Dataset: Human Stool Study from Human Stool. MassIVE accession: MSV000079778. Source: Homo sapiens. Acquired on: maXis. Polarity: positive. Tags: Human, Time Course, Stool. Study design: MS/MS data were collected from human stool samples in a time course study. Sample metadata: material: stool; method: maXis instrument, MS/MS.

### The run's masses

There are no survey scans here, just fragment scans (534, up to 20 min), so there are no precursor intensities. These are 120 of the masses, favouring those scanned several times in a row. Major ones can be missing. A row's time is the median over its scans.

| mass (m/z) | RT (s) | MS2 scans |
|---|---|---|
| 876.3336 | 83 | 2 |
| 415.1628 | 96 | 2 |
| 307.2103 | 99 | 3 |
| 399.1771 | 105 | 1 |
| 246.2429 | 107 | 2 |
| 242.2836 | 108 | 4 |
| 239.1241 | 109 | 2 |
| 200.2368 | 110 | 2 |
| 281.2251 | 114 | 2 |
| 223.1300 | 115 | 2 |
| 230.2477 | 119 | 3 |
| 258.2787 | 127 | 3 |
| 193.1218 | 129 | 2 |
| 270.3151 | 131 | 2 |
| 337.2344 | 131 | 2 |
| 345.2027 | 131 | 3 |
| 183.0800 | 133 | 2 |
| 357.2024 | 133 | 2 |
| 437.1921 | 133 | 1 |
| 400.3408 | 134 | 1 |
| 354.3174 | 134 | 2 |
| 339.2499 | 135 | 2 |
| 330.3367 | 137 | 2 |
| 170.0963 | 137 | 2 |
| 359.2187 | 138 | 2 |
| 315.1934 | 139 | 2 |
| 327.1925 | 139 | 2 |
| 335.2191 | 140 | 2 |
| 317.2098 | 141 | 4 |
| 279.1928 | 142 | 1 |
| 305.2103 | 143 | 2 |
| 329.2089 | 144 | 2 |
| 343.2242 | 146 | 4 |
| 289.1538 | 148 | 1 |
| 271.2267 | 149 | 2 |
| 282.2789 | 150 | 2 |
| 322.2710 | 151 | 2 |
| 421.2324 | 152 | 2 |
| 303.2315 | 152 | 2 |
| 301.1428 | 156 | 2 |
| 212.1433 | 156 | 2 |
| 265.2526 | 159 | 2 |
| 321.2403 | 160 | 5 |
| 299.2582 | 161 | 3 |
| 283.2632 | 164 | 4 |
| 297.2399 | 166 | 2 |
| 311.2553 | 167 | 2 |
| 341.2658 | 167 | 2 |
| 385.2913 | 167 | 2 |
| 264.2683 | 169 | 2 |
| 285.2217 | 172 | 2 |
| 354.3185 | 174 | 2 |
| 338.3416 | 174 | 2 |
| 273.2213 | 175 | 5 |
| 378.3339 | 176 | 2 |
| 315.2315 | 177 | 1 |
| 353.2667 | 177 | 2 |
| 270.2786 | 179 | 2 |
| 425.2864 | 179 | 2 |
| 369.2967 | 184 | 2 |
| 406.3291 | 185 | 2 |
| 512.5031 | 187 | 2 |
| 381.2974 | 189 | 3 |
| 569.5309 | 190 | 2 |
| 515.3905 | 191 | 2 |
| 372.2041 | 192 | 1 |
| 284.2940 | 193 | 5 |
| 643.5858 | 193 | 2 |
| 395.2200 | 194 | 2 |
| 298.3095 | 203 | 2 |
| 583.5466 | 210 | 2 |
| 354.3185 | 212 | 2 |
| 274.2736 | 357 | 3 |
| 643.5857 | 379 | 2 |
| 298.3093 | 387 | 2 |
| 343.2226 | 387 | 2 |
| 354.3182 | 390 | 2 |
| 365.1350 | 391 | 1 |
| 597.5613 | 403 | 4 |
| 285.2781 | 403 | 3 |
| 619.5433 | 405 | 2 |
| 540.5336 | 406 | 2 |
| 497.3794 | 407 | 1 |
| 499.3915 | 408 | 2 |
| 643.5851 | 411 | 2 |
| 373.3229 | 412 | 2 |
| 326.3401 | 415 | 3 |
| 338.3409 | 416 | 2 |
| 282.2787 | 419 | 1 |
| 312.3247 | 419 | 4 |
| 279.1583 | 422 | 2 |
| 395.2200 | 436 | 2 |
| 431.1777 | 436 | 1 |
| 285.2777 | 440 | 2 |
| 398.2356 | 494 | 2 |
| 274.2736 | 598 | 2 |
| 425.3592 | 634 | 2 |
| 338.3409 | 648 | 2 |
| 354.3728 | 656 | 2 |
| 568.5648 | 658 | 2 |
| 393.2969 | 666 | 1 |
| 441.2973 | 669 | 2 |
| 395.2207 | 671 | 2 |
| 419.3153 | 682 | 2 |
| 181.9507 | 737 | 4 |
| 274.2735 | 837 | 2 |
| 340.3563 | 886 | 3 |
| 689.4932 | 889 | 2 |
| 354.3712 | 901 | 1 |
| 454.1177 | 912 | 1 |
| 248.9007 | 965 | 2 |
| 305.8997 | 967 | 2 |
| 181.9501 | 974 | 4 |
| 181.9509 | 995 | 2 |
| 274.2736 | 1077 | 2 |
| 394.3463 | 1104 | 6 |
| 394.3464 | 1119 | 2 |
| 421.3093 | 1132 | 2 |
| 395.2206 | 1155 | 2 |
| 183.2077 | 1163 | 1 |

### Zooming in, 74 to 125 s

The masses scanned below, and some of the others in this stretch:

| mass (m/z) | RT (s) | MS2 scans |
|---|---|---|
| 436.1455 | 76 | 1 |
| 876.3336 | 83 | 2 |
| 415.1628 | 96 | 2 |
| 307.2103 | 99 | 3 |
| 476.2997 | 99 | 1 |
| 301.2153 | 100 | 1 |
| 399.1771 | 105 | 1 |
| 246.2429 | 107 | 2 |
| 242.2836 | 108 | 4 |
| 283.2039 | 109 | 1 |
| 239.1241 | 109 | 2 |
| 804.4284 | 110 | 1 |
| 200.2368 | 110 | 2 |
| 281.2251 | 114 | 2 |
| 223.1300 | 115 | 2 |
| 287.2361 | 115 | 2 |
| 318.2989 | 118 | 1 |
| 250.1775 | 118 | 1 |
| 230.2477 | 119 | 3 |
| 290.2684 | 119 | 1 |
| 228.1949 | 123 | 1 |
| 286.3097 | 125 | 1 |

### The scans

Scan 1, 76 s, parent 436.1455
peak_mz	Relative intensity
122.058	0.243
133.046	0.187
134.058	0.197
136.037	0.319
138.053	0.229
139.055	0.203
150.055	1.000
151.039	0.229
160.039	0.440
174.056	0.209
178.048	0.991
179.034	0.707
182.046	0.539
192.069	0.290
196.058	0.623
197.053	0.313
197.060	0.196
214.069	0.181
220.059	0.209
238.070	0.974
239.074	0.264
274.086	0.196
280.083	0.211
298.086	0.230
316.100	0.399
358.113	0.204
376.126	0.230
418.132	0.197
Likely formula C17H25NO12 ([M+H]+, ion C17H26NO12+). (p = 0.93).
Possible structures for C17H25NO12 [M+H]+ (probability):
CC(=O)NC1C(O)CC(O)(C(=O)O)OC1C(OC(C)=O)C(COC(C)=O)OC(C)=O, p=46%
CC(=O)NC1C(OC(C)=O)CC(O)(C(=O)O)OC1C(OC(C)=O)C(O)COC(C)=O, p=22%
CC(=O)NC1C(OC(C)=O)CC(O)(C(=O)O)OC1C(O)C(COC(C)=O)OC(C)=O, p=6%
not listed, p=26%
Peaks:
134.058: C8H8NO+
138.053: C7H8NO2+
139.055: C11H7+
150.055: C8H8NO2+
151.039: C8H7O3+
160.039: C9H6NO2+
174.056: C10H8NO2+
179.034: C9H7O4+
182.046: C8H8NO4+
214.069: C9H12NO5+
220.059: C11H10NO4+
238.070: C11H12NO5+
358.113: C15H20NO9+
376.126: C15H22NO10+
418.132: C17H24NO11+

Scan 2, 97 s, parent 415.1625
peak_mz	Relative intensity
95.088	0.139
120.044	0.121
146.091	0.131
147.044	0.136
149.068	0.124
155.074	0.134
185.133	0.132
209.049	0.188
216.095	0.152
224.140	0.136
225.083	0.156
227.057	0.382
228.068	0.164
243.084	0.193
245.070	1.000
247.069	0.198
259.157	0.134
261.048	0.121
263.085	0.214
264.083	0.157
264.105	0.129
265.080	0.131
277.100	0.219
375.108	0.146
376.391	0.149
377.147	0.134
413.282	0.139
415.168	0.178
Small ions: 146.091 C5H12N3O2+.

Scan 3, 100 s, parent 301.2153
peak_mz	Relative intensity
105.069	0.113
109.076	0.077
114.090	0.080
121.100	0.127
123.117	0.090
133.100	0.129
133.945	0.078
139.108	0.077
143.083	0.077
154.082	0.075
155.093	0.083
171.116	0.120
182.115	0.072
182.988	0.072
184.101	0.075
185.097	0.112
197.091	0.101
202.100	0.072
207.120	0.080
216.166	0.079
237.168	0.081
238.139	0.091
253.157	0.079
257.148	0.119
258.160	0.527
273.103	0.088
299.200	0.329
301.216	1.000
Best ion formula, uncertain: C20H29O2+.

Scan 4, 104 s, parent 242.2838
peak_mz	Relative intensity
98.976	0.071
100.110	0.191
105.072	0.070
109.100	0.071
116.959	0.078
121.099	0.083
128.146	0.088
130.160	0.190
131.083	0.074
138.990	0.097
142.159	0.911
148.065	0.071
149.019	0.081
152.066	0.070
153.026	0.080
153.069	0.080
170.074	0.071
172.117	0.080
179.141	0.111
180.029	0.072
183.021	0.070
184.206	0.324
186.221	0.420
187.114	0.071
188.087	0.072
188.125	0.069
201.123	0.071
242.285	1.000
Ion formula C16H36N+; adduct and structure open. (p = 0.99).
Peaks:
130.160: C8H20N+
142.159: C9H20N+
184.206: C12H26N+
186.221: C12H28N+
242.285: C16H36N+ precursor

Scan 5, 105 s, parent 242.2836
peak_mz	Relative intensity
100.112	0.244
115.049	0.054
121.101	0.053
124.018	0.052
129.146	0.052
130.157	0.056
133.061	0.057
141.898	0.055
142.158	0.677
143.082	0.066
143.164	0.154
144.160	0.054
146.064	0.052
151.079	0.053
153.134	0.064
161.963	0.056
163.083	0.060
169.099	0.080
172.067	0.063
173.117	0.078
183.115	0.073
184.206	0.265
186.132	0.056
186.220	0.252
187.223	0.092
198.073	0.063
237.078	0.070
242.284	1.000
Ion formula C16H36N+; adduct and structure open. (p = 0.99).
Peaks:
100.112: C6H14N+
130.157: C8H20N+
142.158: C9H20N+
184.206: C12H26N+
186.220: C12H28N+
242.284: C16H36N+ precursor

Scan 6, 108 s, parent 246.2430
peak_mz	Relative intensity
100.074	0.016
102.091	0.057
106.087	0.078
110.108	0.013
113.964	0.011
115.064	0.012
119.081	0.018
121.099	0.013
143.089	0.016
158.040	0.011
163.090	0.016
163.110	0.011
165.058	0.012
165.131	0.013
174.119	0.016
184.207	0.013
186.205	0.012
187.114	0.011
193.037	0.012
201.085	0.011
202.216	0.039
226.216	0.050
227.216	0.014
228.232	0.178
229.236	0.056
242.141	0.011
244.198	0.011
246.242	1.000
Best ion formula, uncertain: C14H32NO2+. (p = 0.87).
Possible structures for C14H28O2 [M+NH4]+ (probability):
Myristic acid, CCCCCCCCCCCCCC(=O)O, p=23%
not listed, p=77%
Peaks:
100.074: C5H10NO+
102.091: C5H12NO+
106.087: C4H12NO2+
184.207: C12H26N+
202.216: C12H28NO+
228.232: C14H30NO+
246.242: C14H32NO2+ precursor

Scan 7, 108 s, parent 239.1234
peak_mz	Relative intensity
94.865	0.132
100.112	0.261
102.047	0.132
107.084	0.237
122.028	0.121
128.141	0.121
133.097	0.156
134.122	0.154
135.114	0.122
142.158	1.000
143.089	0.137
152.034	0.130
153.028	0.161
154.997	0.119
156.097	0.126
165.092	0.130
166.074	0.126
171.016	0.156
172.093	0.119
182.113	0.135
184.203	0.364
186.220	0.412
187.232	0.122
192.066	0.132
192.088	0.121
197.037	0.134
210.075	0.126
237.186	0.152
Small ions: 100.112 C6H14N+.

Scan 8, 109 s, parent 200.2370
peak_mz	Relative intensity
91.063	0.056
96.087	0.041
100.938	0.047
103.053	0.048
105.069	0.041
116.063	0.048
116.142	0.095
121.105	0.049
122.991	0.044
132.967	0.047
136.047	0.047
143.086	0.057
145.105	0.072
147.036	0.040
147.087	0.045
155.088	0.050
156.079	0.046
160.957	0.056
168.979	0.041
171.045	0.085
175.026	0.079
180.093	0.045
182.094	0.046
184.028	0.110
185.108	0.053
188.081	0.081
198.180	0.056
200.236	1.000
Best ion formula, uncertain: C13H30N+.

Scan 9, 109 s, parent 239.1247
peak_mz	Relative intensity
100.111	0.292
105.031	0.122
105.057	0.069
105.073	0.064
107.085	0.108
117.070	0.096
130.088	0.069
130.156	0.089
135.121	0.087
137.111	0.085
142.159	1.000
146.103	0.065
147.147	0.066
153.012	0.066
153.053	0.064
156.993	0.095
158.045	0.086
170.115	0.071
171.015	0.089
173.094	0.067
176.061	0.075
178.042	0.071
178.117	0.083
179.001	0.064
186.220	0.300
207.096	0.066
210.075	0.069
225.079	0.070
Mass differences fit C5H8O4 to 107.085. Small ions: 100.111 C6H14N+.

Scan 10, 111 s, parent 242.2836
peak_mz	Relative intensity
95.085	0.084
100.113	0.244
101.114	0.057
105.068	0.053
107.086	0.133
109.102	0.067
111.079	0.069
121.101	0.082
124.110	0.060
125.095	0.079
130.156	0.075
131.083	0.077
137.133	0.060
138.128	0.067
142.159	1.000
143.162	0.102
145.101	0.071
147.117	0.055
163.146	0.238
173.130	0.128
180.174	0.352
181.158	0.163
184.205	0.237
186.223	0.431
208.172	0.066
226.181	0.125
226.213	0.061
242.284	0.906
Ion formula C16H36N+; adduct and structure open. (p = 0.99).
Peaks:
100.113: C6H14N+
142.159: C9H20N+
184.205: C12H26N+
186.223: C12H28N+
242.284: C16H36N+ precursor

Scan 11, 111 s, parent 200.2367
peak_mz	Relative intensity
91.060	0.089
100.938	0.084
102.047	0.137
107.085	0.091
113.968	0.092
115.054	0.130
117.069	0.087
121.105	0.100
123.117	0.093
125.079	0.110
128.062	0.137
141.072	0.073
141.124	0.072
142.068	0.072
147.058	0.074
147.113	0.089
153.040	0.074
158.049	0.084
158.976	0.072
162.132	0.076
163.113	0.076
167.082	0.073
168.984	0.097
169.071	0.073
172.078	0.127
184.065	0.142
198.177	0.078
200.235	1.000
Best ion formula, uncertain: C13H30N+.

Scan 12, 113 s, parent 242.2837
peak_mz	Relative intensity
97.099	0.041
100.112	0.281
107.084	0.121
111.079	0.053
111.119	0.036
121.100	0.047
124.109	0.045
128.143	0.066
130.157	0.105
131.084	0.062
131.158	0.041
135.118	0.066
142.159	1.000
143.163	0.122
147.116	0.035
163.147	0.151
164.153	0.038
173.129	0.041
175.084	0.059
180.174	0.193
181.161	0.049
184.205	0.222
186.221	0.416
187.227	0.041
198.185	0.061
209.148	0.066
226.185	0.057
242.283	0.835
Best structure, with high confidence: Tetrabutylammonium, CCCC[N+](CCCC)(CCCC)CCCC (C16H36N, [M]+). (p = 0.91).
Possible structures for C16H36N [M]+ (probability):
Tetrabutylammonium, CCCC[N+](CCCC)(CCCC)CCCC, p=91%
not listed, p=9%
Peaks:
100.112: C6H14N+
128.143: C8H18N+
130.157: C8H20N+
142.159: C9H20N+
184.205: C12H26N+
186.221: C12H28N+
242.283: C16H36N+ precursor

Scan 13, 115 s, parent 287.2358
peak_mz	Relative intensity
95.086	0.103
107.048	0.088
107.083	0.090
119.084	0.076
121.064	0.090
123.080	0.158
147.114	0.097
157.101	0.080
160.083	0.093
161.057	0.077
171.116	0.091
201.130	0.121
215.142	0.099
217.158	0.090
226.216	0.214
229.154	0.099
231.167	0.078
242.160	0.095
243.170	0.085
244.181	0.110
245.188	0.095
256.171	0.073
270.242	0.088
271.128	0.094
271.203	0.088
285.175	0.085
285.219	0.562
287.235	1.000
Best ion formula, uncertain: C20H31O+.

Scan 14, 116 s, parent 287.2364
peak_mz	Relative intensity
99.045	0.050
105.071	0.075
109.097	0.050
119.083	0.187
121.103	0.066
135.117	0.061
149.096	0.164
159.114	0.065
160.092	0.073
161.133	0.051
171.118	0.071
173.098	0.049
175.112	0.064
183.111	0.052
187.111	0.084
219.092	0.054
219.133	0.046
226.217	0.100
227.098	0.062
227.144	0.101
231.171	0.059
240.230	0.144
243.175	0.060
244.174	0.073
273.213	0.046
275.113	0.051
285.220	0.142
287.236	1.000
Best ion formula, uncertain: C20H31O+.

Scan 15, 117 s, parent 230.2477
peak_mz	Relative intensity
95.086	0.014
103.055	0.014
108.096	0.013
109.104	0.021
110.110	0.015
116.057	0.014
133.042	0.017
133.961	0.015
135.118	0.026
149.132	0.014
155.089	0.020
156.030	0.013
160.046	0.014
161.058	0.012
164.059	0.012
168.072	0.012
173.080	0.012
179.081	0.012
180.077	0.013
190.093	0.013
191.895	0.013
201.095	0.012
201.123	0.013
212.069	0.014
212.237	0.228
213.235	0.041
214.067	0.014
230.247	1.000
Best ion formula, uncertain: C14H32NO+. (p = 0.83).
Peaks:
95.086: C7H11+
212.237: C14H30N+
230.247: C14H32NO+ precursor

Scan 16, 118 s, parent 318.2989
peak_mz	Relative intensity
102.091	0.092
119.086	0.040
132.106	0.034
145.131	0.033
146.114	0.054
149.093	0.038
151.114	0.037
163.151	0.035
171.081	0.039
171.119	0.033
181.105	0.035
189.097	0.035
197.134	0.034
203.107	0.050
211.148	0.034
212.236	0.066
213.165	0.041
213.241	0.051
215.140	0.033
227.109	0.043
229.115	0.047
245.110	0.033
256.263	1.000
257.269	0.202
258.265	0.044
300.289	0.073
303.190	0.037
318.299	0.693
Best ion formula, uncertain: C18H40NO3+. (p = 0.87).
Peaks:
102.091: C5H12NO+
212.236: C14H30N+
256.263: C16H34NO+
300.289: C18H38NO2+
318.299: C18H40NO3+ precursor

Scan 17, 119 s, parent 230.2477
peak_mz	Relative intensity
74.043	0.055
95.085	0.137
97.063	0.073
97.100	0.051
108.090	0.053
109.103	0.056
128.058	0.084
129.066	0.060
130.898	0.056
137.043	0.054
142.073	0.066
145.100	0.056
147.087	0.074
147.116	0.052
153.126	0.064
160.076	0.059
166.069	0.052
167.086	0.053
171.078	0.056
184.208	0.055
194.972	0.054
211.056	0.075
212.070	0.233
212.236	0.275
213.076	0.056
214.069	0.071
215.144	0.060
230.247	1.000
Best ion formula, uncertain: C14H32NO+.

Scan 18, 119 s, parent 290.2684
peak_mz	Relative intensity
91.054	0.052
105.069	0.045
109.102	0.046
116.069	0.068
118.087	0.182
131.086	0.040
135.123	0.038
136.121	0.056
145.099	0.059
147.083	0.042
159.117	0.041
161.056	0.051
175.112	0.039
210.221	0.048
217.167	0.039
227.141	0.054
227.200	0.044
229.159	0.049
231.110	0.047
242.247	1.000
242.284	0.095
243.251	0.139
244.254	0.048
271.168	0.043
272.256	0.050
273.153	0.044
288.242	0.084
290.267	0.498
Best ion formula, uncertain: C16H36NO3+. (p = 0.58).
Peaks:
91.054: C7H7+
105.069: C8H9+
109.102: C8H13+
116.069: C5H10NO2+
118.087: C5H12NO2+
210.221: C14H28N+
227.200: C14H27O2+
242.247: C15H32NO+
272.256: C16H34NO2+
290.267: C16H36NO3+ precursor

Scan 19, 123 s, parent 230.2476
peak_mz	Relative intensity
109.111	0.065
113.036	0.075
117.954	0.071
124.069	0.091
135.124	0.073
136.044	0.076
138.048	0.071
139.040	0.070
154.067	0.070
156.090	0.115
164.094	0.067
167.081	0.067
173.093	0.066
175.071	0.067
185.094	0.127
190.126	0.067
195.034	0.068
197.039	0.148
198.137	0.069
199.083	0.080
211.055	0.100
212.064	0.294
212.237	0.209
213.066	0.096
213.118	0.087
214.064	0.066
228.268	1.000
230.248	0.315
Best ion formula, uncertain: C14H32NO+. Much of the strong signal is not assigned to this ion.

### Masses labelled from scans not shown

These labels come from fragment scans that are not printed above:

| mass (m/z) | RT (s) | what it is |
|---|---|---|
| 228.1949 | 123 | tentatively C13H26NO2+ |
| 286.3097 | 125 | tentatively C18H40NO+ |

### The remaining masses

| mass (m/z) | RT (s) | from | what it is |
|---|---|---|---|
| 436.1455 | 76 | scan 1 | probably C17H25NO12 [M+H]+ |
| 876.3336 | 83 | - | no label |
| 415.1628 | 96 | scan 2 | no label |
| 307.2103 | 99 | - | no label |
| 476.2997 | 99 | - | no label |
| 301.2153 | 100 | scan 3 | tentatively C20H29O2+ |
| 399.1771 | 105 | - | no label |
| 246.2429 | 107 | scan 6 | tentatively C14H32NO2+ |
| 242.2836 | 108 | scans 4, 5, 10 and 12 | Tetrabutylammonium, C16H36N [M]+, usually a lab contaminant |
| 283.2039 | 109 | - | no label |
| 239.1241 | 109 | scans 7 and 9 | no label |
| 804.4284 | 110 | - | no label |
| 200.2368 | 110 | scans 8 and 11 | tentatively C13H30N+ |
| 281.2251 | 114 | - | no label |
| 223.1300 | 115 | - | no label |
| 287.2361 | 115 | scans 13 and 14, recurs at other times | tentatively C20H31O+ (perhaps background, or a peak's tail) |
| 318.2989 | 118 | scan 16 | tentatively C18H40NO3+ |
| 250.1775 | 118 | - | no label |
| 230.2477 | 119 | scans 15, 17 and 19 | tentatively C14H32NO+ |
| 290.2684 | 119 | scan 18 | tentatively C16H36NO3+ |